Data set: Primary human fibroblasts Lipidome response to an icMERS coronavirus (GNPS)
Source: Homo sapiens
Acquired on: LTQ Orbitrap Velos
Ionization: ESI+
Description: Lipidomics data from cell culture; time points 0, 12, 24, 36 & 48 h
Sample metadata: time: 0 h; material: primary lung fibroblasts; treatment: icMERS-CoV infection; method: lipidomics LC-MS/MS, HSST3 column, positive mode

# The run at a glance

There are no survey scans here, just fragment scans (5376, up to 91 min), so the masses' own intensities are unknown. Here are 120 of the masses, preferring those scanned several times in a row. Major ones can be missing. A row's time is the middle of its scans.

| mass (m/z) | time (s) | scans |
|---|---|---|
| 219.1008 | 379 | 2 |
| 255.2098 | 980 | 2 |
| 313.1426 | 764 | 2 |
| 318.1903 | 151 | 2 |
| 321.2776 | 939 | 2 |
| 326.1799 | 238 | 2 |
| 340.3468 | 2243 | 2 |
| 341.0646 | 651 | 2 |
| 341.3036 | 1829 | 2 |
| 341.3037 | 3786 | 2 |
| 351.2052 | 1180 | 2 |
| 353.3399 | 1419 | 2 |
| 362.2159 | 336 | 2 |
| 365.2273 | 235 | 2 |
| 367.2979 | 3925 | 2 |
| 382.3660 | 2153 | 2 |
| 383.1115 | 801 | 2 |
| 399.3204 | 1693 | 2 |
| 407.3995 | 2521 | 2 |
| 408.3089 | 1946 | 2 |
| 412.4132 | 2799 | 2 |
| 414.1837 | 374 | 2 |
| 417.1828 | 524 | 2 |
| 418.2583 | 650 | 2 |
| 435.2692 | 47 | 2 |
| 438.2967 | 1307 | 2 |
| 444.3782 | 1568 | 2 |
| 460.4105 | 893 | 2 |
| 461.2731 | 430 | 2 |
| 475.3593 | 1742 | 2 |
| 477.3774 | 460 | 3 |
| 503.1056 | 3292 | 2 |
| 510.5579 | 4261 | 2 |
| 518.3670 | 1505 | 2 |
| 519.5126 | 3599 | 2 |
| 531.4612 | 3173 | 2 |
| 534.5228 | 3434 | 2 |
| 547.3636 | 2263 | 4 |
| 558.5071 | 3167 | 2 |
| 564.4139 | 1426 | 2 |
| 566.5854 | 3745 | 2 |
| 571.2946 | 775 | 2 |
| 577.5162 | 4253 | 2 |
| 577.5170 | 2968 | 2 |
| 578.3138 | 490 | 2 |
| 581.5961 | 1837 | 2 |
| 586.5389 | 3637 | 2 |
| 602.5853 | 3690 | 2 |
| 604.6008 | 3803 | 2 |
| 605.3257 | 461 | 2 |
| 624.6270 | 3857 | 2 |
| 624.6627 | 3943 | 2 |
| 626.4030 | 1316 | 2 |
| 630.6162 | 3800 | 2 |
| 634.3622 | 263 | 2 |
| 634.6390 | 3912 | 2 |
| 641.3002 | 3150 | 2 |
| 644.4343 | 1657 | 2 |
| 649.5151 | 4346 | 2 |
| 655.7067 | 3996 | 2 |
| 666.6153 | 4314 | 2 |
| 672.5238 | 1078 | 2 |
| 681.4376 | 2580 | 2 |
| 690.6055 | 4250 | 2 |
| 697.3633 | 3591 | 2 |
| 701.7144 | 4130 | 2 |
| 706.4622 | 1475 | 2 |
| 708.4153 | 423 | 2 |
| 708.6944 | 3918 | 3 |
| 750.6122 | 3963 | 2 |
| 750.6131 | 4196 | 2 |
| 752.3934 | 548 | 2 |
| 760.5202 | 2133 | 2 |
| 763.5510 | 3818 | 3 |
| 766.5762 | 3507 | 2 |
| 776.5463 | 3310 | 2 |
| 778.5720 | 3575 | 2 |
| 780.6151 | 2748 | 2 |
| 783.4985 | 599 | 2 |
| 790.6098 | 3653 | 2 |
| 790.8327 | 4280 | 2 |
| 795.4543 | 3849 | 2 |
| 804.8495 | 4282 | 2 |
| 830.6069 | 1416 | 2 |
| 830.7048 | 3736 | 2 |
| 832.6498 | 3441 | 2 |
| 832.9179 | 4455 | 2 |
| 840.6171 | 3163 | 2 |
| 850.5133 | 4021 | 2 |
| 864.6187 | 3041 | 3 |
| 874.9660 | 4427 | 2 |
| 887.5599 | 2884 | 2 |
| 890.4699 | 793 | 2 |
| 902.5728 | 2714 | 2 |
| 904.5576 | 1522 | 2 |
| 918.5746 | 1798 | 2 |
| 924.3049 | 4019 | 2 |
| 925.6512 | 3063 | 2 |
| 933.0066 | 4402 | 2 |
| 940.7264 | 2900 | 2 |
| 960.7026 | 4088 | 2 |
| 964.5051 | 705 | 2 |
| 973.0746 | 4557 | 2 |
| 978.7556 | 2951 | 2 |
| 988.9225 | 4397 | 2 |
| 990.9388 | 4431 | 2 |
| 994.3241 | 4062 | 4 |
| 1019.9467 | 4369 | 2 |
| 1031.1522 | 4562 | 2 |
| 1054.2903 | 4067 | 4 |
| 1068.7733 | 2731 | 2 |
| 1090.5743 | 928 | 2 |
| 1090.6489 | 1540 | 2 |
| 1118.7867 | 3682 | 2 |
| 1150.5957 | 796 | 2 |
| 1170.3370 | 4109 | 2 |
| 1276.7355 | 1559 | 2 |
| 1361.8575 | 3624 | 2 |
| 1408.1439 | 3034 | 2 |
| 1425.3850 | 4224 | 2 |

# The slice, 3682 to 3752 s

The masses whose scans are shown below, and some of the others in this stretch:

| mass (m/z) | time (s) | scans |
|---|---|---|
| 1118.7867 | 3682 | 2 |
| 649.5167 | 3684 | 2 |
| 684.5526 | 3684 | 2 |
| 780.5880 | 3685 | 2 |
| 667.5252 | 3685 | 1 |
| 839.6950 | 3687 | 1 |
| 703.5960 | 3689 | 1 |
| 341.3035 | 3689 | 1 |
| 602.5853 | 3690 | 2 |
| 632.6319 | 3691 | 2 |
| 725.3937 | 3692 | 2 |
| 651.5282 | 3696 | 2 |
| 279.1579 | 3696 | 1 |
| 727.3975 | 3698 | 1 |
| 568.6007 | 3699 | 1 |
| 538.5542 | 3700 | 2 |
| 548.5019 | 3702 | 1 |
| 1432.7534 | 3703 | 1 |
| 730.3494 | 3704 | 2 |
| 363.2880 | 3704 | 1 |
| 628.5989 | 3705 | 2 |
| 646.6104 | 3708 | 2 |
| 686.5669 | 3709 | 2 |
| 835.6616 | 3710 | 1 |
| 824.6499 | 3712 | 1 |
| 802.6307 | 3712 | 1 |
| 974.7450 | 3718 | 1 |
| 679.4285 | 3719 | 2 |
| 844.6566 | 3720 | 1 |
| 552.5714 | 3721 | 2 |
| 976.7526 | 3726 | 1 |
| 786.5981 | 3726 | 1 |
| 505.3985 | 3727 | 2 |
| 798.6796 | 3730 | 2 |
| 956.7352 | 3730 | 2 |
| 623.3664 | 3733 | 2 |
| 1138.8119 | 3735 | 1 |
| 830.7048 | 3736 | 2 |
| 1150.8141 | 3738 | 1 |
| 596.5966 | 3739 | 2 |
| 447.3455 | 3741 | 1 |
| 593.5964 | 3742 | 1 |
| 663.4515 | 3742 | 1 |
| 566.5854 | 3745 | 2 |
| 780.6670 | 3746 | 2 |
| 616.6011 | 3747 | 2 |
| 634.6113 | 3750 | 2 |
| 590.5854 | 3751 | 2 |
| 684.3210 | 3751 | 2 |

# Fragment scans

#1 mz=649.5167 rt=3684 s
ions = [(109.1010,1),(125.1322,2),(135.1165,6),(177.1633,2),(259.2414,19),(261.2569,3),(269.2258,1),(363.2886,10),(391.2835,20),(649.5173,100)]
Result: Ion formula probably C41H70NaO4+. Another ion of the same compound would help confirm this. (p = 0.67).
Assigned peaks:
- 109.1010 C8H13+
- 125.1322 C9H17+
- 135.1165 C10H15+
- 177.1633 C13H21+
- 259.2414 C19H31+
- 261.2569 C19H33+
- 269.2258 C20H29+
- 363.2886 C23H39O3+
- 391.2835 C24H39O4+
- 649.5173 precursor

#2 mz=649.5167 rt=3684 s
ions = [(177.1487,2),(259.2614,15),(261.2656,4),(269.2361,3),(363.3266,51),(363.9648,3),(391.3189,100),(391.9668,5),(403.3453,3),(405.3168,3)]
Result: Ion formula probably C41H70NaO4+. Another ion of the same compound would help confirm this. (p = 0.58).
Assigned peaks:
- 259.2614 C16H35O2+

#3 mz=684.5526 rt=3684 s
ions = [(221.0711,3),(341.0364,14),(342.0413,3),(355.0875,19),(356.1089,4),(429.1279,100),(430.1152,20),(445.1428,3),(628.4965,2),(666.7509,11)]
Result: Ion formula probably C41H75NNaO5+. Another ion of the same compound would help confirm this. Much of the strong signal is not assigned to this ion.

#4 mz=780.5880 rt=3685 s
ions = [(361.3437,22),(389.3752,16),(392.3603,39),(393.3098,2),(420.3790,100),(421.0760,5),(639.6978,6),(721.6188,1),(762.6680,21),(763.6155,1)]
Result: Ion formula probably C45H83NO7P+.

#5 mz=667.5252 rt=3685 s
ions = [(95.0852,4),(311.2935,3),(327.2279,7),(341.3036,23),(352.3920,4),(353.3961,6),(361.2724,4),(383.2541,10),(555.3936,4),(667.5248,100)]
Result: C41H72NaO5+; most likely C41H72O5 as [M+Na]+. No structure assigned. (p = 0.95).
Assigned peaks:
- 95.0852 C7H11+
- 311.2935 C20H39O2+
- 327.2279 C20H32NaO2+
- 341.3036 C21H41O3+
- 361.2724 C23H37O3+
- 383.2541 C23H36NaO3+
- 667.5248 precursor

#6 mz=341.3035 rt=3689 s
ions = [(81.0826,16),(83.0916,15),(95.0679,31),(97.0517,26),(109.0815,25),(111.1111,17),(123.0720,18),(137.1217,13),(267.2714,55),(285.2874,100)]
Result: Composition C21H41O3+; not identified further. This scan alone may not settle the call. Much of the strong signal is not assigned to this ion.

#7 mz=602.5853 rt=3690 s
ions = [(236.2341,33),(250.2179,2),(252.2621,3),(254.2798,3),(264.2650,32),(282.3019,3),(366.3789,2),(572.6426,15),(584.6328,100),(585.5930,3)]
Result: Composition C40H76NO2+; not identified further. This scan alone may not settle the call. Much of the strong signal is not assigned to this ion.

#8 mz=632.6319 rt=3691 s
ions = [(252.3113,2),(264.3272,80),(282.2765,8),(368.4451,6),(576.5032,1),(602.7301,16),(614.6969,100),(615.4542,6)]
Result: Composition C42H82NO2+; not identified further. This scan alone may not settle the call. Much of the strong signal is not assigned to this ion.

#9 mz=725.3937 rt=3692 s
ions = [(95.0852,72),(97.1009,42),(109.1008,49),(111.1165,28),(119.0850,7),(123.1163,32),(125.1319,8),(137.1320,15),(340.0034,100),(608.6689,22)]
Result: Small ions: 137.1320 C10H17+, 125.1319 C9H17+, 123.1163 C9H15+, 119.0850 C9H11+, 111.1165 C8H15+, 109.1008 C8H13+, 97.1009 C7H13+, 95.0852 C7H11+. No confident formula. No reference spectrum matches.

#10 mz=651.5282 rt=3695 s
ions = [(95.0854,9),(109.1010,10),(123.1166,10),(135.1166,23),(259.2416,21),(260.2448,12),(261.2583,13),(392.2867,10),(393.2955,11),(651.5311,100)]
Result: Small ions: 135.1166 C10H15+, 123.1166 C9H15+, 109.1010 C8H13+, 95.0854 C7H11+. No confident formula. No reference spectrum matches.

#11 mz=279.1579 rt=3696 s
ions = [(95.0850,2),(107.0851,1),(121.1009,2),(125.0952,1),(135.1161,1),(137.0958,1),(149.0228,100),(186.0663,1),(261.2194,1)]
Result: [M+H]+ of C16H22O4; a weak lead is Dibutyl phthalate, CCCCOC(=O)c1ccccc1C(=O)OCCCC or something close to it. (p = 0.52). Class: Benzene and substituted derivatives.
Assigned peaks:
- 149.0228 C8H5O3+

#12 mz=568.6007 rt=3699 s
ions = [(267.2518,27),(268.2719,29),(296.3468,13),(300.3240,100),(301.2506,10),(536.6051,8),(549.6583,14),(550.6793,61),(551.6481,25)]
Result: Ion formula probably C37H78NO2+.

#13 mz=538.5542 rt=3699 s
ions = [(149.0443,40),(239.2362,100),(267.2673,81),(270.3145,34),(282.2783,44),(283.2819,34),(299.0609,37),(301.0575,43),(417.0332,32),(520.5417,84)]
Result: Small ions: 149.0443 C5H9O5+. No confident formula. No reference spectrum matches.

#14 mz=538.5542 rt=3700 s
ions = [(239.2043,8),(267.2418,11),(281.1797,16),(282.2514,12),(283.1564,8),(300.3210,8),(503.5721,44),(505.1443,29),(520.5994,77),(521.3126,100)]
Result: Ion formula probably C35H72NO2+. This scan alone may not settle the call.

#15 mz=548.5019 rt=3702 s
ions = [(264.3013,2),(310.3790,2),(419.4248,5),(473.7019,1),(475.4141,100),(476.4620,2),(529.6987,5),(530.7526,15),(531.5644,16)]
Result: Ion formula probably C35H66NO3+. This scan alone may not settle the call. (p = 0.77).
Assigned peaks:
- 419.4248 C29H55O+
- 475.4141 C31H55O3+

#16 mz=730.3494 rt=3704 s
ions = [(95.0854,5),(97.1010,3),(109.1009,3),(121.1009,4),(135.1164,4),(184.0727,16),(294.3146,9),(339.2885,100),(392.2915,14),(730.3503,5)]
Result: Ranked ion formulas (unconfirmed): C31H56NO18+, score 0.10. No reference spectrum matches.

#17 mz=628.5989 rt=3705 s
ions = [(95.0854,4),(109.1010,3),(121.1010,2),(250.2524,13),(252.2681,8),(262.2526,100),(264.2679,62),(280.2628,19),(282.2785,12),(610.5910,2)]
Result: Level 3: Cer 42:3;O2 | C42H79NO3 | [M+H-H2O]+.
Assigned peaks:
- 95.0854 C7H11+
- 250.2524 C17H32N+
- 252.2681 C17H34N+
- 262.2526 C18H32N+
- 264.2679 C18H34N+
- 280.2628 C18H34NO+
- 282.2785 C18H36NO+

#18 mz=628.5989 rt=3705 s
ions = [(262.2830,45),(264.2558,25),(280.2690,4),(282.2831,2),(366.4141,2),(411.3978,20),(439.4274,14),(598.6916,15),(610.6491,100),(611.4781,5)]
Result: Composition C42H78NO2+; not identified further. This scan alone may not settle the call. Much of the strong signal is not assigned to this ion.

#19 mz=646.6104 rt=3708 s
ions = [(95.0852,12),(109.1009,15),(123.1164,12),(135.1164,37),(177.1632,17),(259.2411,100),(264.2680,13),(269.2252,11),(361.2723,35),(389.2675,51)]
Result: Ion formula probably C42H80NO3+. This scan alone may not settle the call. (p = 0.72).
Assigned peaks:
- 95.0852 C7H11+
- 109.1009 C8H13+
- 123.1164 C9H15+
- 135.1164 C10H15+
- 177.1632 C13H21+
- 259.2411 C19H31+
- 264.2680 C18H34N+
- 269.2252 C20H29+

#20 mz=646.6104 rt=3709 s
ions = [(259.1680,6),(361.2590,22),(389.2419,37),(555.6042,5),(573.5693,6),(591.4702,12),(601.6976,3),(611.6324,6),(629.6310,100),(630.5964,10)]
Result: Ion formula probably C42H80NO3+. This scan alone may not settle the call. Much of the strong signal is not assigned to this ion.

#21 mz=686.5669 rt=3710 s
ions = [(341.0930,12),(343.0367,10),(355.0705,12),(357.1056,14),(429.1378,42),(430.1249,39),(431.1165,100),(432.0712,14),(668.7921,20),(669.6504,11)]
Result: Composition C43H76NO5+; not identified further. This scan alone may not settle the call. Much of the strong signal is not assigned to this ion.

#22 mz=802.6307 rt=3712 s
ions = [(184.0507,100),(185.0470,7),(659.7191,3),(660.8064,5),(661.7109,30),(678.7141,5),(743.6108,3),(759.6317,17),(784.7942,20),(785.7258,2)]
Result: Ion formula probably C45H89NO8P+. This scan alone may not settle the call. (p = 0.67).
Assigned peaks:
- 184.0507 C12H8O2+•

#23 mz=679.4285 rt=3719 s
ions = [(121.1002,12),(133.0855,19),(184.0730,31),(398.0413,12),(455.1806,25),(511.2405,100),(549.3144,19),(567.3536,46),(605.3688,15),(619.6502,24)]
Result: Small ions: 133.0855 C6H13O3+, 121.1002 C9H13+. Possible markers: 133.0855 (polyethylene glycol unit). No confident formula. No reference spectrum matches.

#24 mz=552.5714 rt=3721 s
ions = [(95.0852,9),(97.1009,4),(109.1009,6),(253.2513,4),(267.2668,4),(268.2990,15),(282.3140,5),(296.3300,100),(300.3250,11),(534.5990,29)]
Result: Ion formula probably C36H74NO2+. This scan alone may not settle the call. (p = 0.70).
Assigned peaks:
- 95.0852 C7H11+
- 109.1009 C8H13+
- 268.2990 C18H38N+
- 282.3140 C19H40N+
- 296.3300 C20H42N+
- 300.3250 C19H42NO+

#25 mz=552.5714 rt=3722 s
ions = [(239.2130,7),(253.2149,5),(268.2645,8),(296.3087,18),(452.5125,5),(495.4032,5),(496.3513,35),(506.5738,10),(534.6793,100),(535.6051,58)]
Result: Ion formula probably C36H74NO2+. This scan alone may not settle the call.

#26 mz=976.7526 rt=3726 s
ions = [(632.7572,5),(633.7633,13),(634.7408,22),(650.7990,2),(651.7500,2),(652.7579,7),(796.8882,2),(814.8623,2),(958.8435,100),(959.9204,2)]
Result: Composition C54H104NO13+; not identified further. The selected precursor is its M+2 isotope peak.

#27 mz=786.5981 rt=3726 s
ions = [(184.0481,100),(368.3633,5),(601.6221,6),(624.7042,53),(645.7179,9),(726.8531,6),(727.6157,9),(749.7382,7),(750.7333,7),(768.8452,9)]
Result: Ion formula probably C44H85NO8P+. (p = 0.75) Class: Glycerophospholipids.

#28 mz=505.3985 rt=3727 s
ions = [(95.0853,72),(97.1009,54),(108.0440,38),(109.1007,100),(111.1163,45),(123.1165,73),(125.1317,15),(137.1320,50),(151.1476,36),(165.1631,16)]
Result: Ranked ion formulas (unconfirmed): C30H53N2O4+, score 0.74. The first would be C30H52N2O4 as [M+H]+. Assuming C30H53N2O4+: fragment formulas: 165.1631 C12H21+, 151.1476 C11H19+, 137.1320 C10H17+, 125.1317 C9H17+, 123.1165 C9H15+, 111.1163 C8H15+, 109.1007 C8H13+, 108.0440 C6H6NO+, 97.1009 C7H13+, 95.0853 C7H11+. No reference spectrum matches.

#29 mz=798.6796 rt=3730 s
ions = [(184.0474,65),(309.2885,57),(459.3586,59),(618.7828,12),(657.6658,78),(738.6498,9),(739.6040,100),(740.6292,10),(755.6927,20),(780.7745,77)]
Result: Composition C47H92NO8+; not identified further. This scan alone may not settle the call.

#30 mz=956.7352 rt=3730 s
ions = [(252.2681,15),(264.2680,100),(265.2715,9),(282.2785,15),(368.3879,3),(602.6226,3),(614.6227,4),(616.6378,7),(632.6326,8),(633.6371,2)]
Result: C54H102NO12+; most likely C54H103NO13 as [M+H-H2O]+. No structure assigned. (p = 0.99). Class: Sphingolipids.
Assigned peaks:
- 252.2681 C17H34N+
- 264.2680 C18H34N+
- 282.2785 C18H36NO+
- 614.6227 C42H80NO+
- 616.6378 C42H82NO+
- 632.6326 C42H82NO2+

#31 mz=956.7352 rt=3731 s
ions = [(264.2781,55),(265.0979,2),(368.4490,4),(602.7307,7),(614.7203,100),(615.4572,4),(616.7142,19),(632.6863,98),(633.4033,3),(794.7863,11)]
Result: Composition C54H102NO12+; not identified further. This scan alone may not settle the call.

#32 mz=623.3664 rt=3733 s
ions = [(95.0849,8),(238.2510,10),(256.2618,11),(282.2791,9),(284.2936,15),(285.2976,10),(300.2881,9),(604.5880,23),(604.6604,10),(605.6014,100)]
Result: Small ions: 95.0849 C7H11+. No confident formula. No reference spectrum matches.

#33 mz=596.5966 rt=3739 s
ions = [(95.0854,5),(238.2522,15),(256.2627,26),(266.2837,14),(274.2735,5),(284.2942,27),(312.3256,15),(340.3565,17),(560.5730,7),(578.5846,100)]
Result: A weak lead: Cer 38:0;O2, C38H77NO3, [M+H]+. (p = 0.59).
Assigned peaks:
- 95.0854 C7H11+
- 238.2522 C16H32N+
- 256.2627 C16H34NO+
- 266.2837 C18H36N+
- 274.2735 C16H36NO2+
- 284.2942 C18H38NO+
- 312.3256 C20H42NO+
- 340.3565 C22H46NO+
- 560.5730 C38H74NO+
- 578.5846 C38H76NO2+

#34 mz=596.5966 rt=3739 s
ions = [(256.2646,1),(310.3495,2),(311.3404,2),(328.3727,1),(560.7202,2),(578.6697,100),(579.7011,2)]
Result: Composition C38H78NO3+; not identified further. This scan alone may not settle the call. Much of the strong signal is not assigned to this ion.

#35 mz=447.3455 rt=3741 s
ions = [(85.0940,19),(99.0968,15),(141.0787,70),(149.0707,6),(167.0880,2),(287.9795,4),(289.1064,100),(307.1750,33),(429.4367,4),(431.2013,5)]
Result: Composition C28H47O4+; not identified further. This scan alone may not settle the call. Much of the strong signal is not assigned to this ion.

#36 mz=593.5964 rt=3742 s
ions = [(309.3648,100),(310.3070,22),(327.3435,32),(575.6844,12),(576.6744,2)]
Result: Composition C38H77N2O2+; not identified further. This scan alone may not settle the call. Much of the strong signal is not assigned to this ion.

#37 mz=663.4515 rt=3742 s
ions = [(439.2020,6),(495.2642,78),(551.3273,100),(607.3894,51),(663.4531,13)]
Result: Likely Tris(2,4-di-tert-butylphenyl)phosphate, CC(C)(C)c1ccc(OP(=O)(Oc2ccc(C(C)(C)C)cc2C(C)(C)C)Oc2ccc(C(C)(C)C)cc2C(C)(C)C)c(C(C)(C)C)c1 or a close isomer (C42H63O4P, [M+H]+). (p = 0.75). Class: Organic phosphoric acids and derivatives.
Assigned peaks:
- 439.2020 C26H32O4P+
- 495.2642 C30H40O4P+
- 551.3273 C34H48O4P+
- 607.3894 C38H56O4P+
- 663.4531 precursor
Candidates for C42H63O4P [M+H]+, with the chance of each:
- Tris(2,4-di-tert-butylphenyl)phosphate, CC(C)(C)c1ccc(OP(=O)(Oc2ccc(C(C)(C)C)cc2C(C)(C)C)Oc2ccc(C(C)(C)C)cc2C(C)(C)C)c(C(C)(C)C)c1, p=0.40
- tris(3,5-ditert-butylphenyl) phosphate, CC(C)(C)c1cc(OP(=O)(Oc2cc(C(C)(C)C)cc(C(C)(C)C)c2)Oc2cc(C(C)(C)C)cc(C(C)(C)C)c2)cc(C(C)(C)C)c1, p=0.04
- other, p=0.56

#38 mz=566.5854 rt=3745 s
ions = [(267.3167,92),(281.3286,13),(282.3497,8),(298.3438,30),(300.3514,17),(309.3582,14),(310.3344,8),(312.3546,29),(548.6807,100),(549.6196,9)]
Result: Ion formula probably C37H76NO2+. Much of the strong signal is not assigned to this ion.

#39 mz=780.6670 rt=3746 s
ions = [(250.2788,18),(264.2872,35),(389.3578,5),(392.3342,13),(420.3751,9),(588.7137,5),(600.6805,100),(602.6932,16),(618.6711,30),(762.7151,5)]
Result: Ion formula probably C47H90NO7+.

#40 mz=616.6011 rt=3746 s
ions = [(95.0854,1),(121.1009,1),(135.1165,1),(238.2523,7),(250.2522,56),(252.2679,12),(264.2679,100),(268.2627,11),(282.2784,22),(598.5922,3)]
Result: Composition C41H78NO2+; not identified further. (p = 0.99). Class: Sphingolipids.
Assigned peaks:
- 238.2523 C16H32N+
- 250.2522 C17H32N+
- 252.2679 C17H34N+
- 264.2679 C18H34N+
- 268.2627 C17H34NO+
- 282.2784 C18H36NO+

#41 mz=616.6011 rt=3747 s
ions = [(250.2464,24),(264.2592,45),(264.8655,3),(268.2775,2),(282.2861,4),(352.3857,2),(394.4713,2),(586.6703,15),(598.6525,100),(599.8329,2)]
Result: Composition C41H78NO2+; not identified further. This scan alone may not settle the call. Much of the strong signal is not assigned to this ion.

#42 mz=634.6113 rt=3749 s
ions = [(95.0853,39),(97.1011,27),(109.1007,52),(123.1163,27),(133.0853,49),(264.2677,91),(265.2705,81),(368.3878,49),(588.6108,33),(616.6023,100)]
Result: [M+H]+ of Cer 18:1;O2/23:1, C41H79NO3 (rule-based lipid annotation).
Assigned peaks:
- 95.0853 C7H11+
- 97.1011 C7H13+
- 109.1007 C8H13+
- 123.1163 C9H15+
- 264.2677 C18H34N+
- 368.3878 C24H50NO+
- 616.6023 C41H78NO2+

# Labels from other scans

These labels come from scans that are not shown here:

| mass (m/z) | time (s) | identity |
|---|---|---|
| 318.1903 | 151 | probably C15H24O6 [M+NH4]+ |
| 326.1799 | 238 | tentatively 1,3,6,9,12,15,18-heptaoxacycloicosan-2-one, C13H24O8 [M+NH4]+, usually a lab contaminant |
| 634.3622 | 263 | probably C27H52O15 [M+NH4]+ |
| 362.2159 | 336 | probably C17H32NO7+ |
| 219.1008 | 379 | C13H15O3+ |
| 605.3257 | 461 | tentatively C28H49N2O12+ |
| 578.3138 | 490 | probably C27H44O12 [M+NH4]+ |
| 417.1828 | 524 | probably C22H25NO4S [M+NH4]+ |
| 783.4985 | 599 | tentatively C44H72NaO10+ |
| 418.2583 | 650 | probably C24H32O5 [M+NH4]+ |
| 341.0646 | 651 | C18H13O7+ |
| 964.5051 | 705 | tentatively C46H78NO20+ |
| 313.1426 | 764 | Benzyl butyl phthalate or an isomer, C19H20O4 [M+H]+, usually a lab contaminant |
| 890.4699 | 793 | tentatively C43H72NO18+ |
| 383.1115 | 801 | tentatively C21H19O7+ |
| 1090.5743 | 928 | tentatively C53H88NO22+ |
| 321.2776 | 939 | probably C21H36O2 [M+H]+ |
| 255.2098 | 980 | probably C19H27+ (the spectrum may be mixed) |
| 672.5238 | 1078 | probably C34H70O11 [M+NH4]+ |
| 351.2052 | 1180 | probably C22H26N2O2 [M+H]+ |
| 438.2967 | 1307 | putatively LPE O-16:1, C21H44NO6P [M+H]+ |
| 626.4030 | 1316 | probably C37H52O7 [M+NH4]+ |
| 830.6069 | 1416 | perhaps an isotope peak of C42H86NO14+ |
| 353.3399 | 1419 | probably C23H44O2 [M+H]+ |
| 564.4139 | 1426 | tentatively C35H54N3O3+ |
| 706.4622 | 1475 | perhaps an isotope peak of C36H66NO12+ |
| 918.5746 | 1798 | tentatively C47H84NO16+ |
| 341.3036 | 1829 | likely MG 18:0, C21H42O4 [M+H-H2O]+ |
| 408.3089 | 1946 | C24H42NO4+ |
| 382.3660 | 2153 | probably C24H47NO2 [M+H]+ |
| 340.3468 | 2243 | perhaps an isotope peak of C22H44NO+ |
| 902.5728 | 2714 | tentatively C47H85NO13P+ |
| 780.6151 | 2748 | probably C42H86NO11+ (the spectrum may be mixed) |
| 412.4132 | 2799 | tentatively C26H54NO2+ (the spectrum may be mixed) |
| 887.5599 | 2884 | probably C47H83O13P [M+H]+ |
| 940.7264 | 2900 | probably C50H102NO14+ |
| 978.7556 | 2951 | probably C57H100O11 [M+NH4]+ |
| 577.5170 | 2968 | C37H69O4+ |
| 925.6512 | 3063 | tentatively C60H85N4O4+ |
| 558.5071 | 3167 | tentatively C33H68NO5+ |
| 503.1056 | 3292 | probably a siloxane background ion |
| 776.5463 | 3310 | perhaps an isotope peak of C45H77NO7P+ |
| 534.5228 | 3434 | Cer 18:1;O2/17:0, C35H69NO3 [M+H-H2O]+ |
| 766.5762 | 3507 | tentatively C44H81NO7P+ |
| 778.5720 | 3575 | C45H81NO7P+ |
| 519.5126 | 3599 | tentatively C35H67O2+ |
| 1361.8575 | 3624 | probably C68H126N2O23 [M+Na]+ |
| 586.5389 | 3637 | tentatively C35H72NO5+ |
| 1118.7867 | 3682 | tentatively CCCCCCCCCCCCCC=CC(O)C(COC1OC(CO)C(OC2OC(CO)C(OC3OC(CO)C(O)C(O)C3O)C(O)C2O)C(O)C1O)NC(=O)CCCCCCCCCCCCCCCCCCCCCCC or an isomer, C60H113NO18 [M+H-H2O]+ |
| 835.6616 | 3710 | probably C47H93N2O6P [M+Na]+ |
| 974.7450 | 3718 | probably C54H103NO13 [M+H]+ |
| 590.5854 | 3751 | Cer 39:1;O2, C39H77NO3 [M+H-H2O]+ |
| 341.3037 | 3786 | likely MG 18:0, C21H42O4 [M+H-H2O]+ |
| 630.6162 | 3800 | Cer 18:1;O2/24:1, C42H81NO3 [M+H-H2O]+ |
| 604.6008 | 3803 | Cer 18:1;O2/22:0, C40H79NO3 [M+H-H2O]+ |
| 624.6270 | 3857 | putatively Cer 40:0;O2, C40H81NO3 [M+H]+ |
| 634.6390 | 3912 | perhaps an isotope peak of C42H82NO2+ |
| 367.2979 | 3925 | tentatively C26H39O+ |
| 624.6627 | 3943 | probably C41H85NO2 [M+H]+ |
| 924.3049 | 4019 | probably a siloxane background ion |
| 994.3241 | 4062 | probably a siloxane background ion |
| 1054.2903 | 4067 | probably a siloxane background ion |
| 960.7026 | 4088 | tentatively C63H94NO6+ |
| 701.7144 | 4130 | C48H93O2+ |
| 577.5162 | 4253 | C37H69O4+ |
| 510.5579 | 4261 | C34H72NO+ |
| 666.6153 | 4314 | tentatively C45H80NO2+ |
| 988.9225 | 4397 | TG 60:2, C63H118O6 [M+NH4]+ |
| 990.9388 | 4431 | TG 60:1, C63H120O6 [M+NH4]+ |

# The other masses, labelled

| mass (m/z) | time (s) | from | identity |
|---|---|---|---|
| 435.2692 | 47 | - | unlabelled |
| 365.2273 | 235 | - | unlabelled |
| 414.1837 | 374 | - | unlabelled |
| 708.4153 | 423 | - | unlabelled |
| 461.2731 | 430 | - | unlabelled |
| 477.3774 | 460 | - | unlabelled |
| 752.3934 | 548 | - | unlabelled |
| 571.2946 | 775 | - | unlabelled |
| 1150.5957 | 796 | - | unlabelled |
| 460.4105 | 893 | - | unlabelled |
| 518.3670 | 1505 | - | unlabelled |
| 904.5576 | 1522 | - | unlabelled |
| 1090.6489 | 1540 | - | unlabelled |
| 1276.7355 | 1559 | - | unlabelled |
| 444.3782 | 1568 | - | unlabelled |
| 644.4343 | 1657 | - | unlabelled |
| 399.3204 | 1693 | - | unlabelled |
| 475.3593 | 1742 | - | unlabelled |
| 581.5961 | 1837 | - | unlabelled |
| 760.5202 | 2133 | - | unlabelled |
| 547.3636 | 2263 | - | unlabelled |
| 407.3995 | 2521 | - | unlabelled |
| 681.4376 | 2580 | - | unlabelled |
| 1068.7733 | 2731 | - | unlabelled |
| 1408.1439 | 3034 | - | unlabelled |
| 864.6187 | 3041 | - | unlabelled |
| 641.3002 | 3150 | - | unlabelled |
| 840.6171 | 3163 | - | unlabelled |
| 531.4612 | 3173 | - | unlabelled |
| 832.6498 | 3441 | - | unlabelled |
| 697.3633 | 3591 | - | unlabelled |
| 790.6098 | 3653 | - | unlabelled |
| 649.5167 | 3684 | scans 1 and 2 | tentatively C41H70NaO4+ |
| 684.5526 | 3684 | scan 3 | tentatively C41H75NNaO5+ (the spectrum may be mixed) |
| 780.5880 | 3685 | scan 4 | tentatively C45H83NO7P+ |
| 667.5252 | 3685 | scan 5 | probably C41H72O5 [M+Na]+ |
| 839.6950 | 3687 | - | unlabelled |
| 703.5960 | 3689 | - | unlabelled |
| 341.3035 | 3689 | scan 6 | probably C21H41O3+ (the spectrum may be mixed) |
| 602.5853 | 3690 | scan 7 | probably C40H76NO2+ (the spectrum may be mixed) |
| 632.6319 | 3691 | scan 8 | probably C42H82NO2+ (the spectrum may be mixed) |
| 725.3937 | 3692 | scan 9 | unlabelled |
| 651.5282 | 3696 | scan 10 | unlabelled |
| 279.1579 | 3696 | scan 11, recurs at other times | tentatively Dibutyl phthalate or an isomer, C16H22O4 [M+H]+, usually a lab contaminant (perhaps background, or a peak's tail) |
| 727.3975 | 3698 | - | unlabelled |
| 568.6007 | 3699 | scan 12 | tentatively C37H78NO2+ |
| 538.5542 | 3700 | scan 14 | tentatively C35H72NO2+ |
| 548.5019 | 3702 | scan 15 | tentatively C35H66NO3+ |
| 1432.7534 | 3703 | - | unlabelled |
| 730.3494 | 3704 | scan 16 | unlabelled |
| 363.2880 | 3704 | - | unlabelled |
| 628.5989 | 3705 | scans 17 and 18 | Cer 42:3;O2, C42H79NO3 [M+H-H2O]+ |
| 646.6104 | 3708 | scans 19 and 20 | tentatively C42H80NO3+ |
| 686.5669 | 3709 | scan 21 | probably C43H76NO5+ (the spectrum may be mixed) |
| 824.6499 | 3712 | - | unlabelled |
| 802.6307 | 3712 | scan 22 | tentatively C45H89NO8P+ |
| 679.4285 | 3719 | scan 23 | unlabelled |
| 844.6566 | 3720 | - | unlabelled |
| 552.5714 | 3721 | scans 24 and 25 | tentatively C36H74NO2+ |
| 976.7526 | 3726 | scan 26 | perhaps an isotope peak of C54H104NO13+ |
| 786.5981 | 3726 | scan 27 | tentatively C44H85NO8P+ |
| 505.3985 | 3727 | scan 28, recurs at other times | unlabelled (perhaps background, or a peak's tail) |
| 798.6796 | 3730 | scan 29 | probably C47H92NO8+ |
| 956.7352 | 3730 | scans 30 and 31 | probably C54H103NO13 [M+H-H2O]+ |
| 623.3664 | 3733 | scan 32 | unlabelled |
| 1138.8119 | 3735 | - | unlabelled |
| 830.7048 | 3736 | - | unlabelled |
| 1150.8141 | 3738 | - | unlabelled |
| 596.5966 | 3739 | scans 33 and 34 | tentatively Cer 38:0;O2, C38H77NO3 [M+H]+ |
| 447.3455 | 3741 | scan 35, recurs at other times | probably C28H47O4+ (the spectrum may be mixed) (perhaps background, or a peak's tail) |
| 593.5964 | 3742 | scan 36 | probably C38H77N2O2+ (the spectrum may be mixed) |
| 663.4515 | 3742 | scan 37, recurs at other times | likely Tris(2,4-di-tert-butylphenyl)phosphate or an isomer, C42H63O4P [M+H]+, usually a lab contaminant (perhaps background, or a peak's tail) |
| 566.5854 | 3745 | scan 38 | tentatively C37H76NO2+ (the spectrum may be mixed) |
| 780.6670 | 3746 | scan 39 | tentatively C47H90NO7+ |
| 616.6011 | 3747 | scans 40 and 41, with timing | probably [M+H-H2O]+ of the molecule that gives 634.6113 (Cer 18:1;O2/23:1) |
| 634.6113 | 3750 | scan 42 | Cer 18:1;O2/23:1, C41H79NO3 [M+H]+ |
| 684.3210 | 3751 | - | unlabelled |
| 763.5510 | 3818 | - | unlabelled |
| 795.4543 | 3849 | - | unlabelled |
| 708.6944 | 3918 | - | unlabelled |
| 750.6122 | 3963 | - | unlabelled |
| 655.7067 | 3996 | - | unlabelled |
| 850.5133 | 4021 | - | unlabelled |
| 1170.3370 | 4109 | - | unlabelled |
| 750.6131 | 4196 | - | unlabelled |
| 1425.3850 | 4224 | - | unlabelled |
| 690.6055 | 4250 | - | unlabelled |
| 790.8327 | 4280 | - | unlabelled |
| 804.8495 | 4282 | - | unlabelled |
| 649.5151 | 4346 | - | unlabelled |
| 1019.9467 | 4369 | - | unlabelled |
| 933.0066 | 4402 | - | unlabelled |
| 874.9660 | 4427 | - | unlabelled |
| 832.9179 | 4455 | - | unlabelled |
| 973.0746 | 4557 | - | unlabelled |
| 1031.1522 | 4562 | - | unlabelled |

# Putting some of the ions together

- At 3750 s, 2 masses probably come from one molecule, Cer 18:1;O2/23:1 (C41H79NO3): 634.6113 [M+H]+ and 616.6011 [M+H-H2O]+.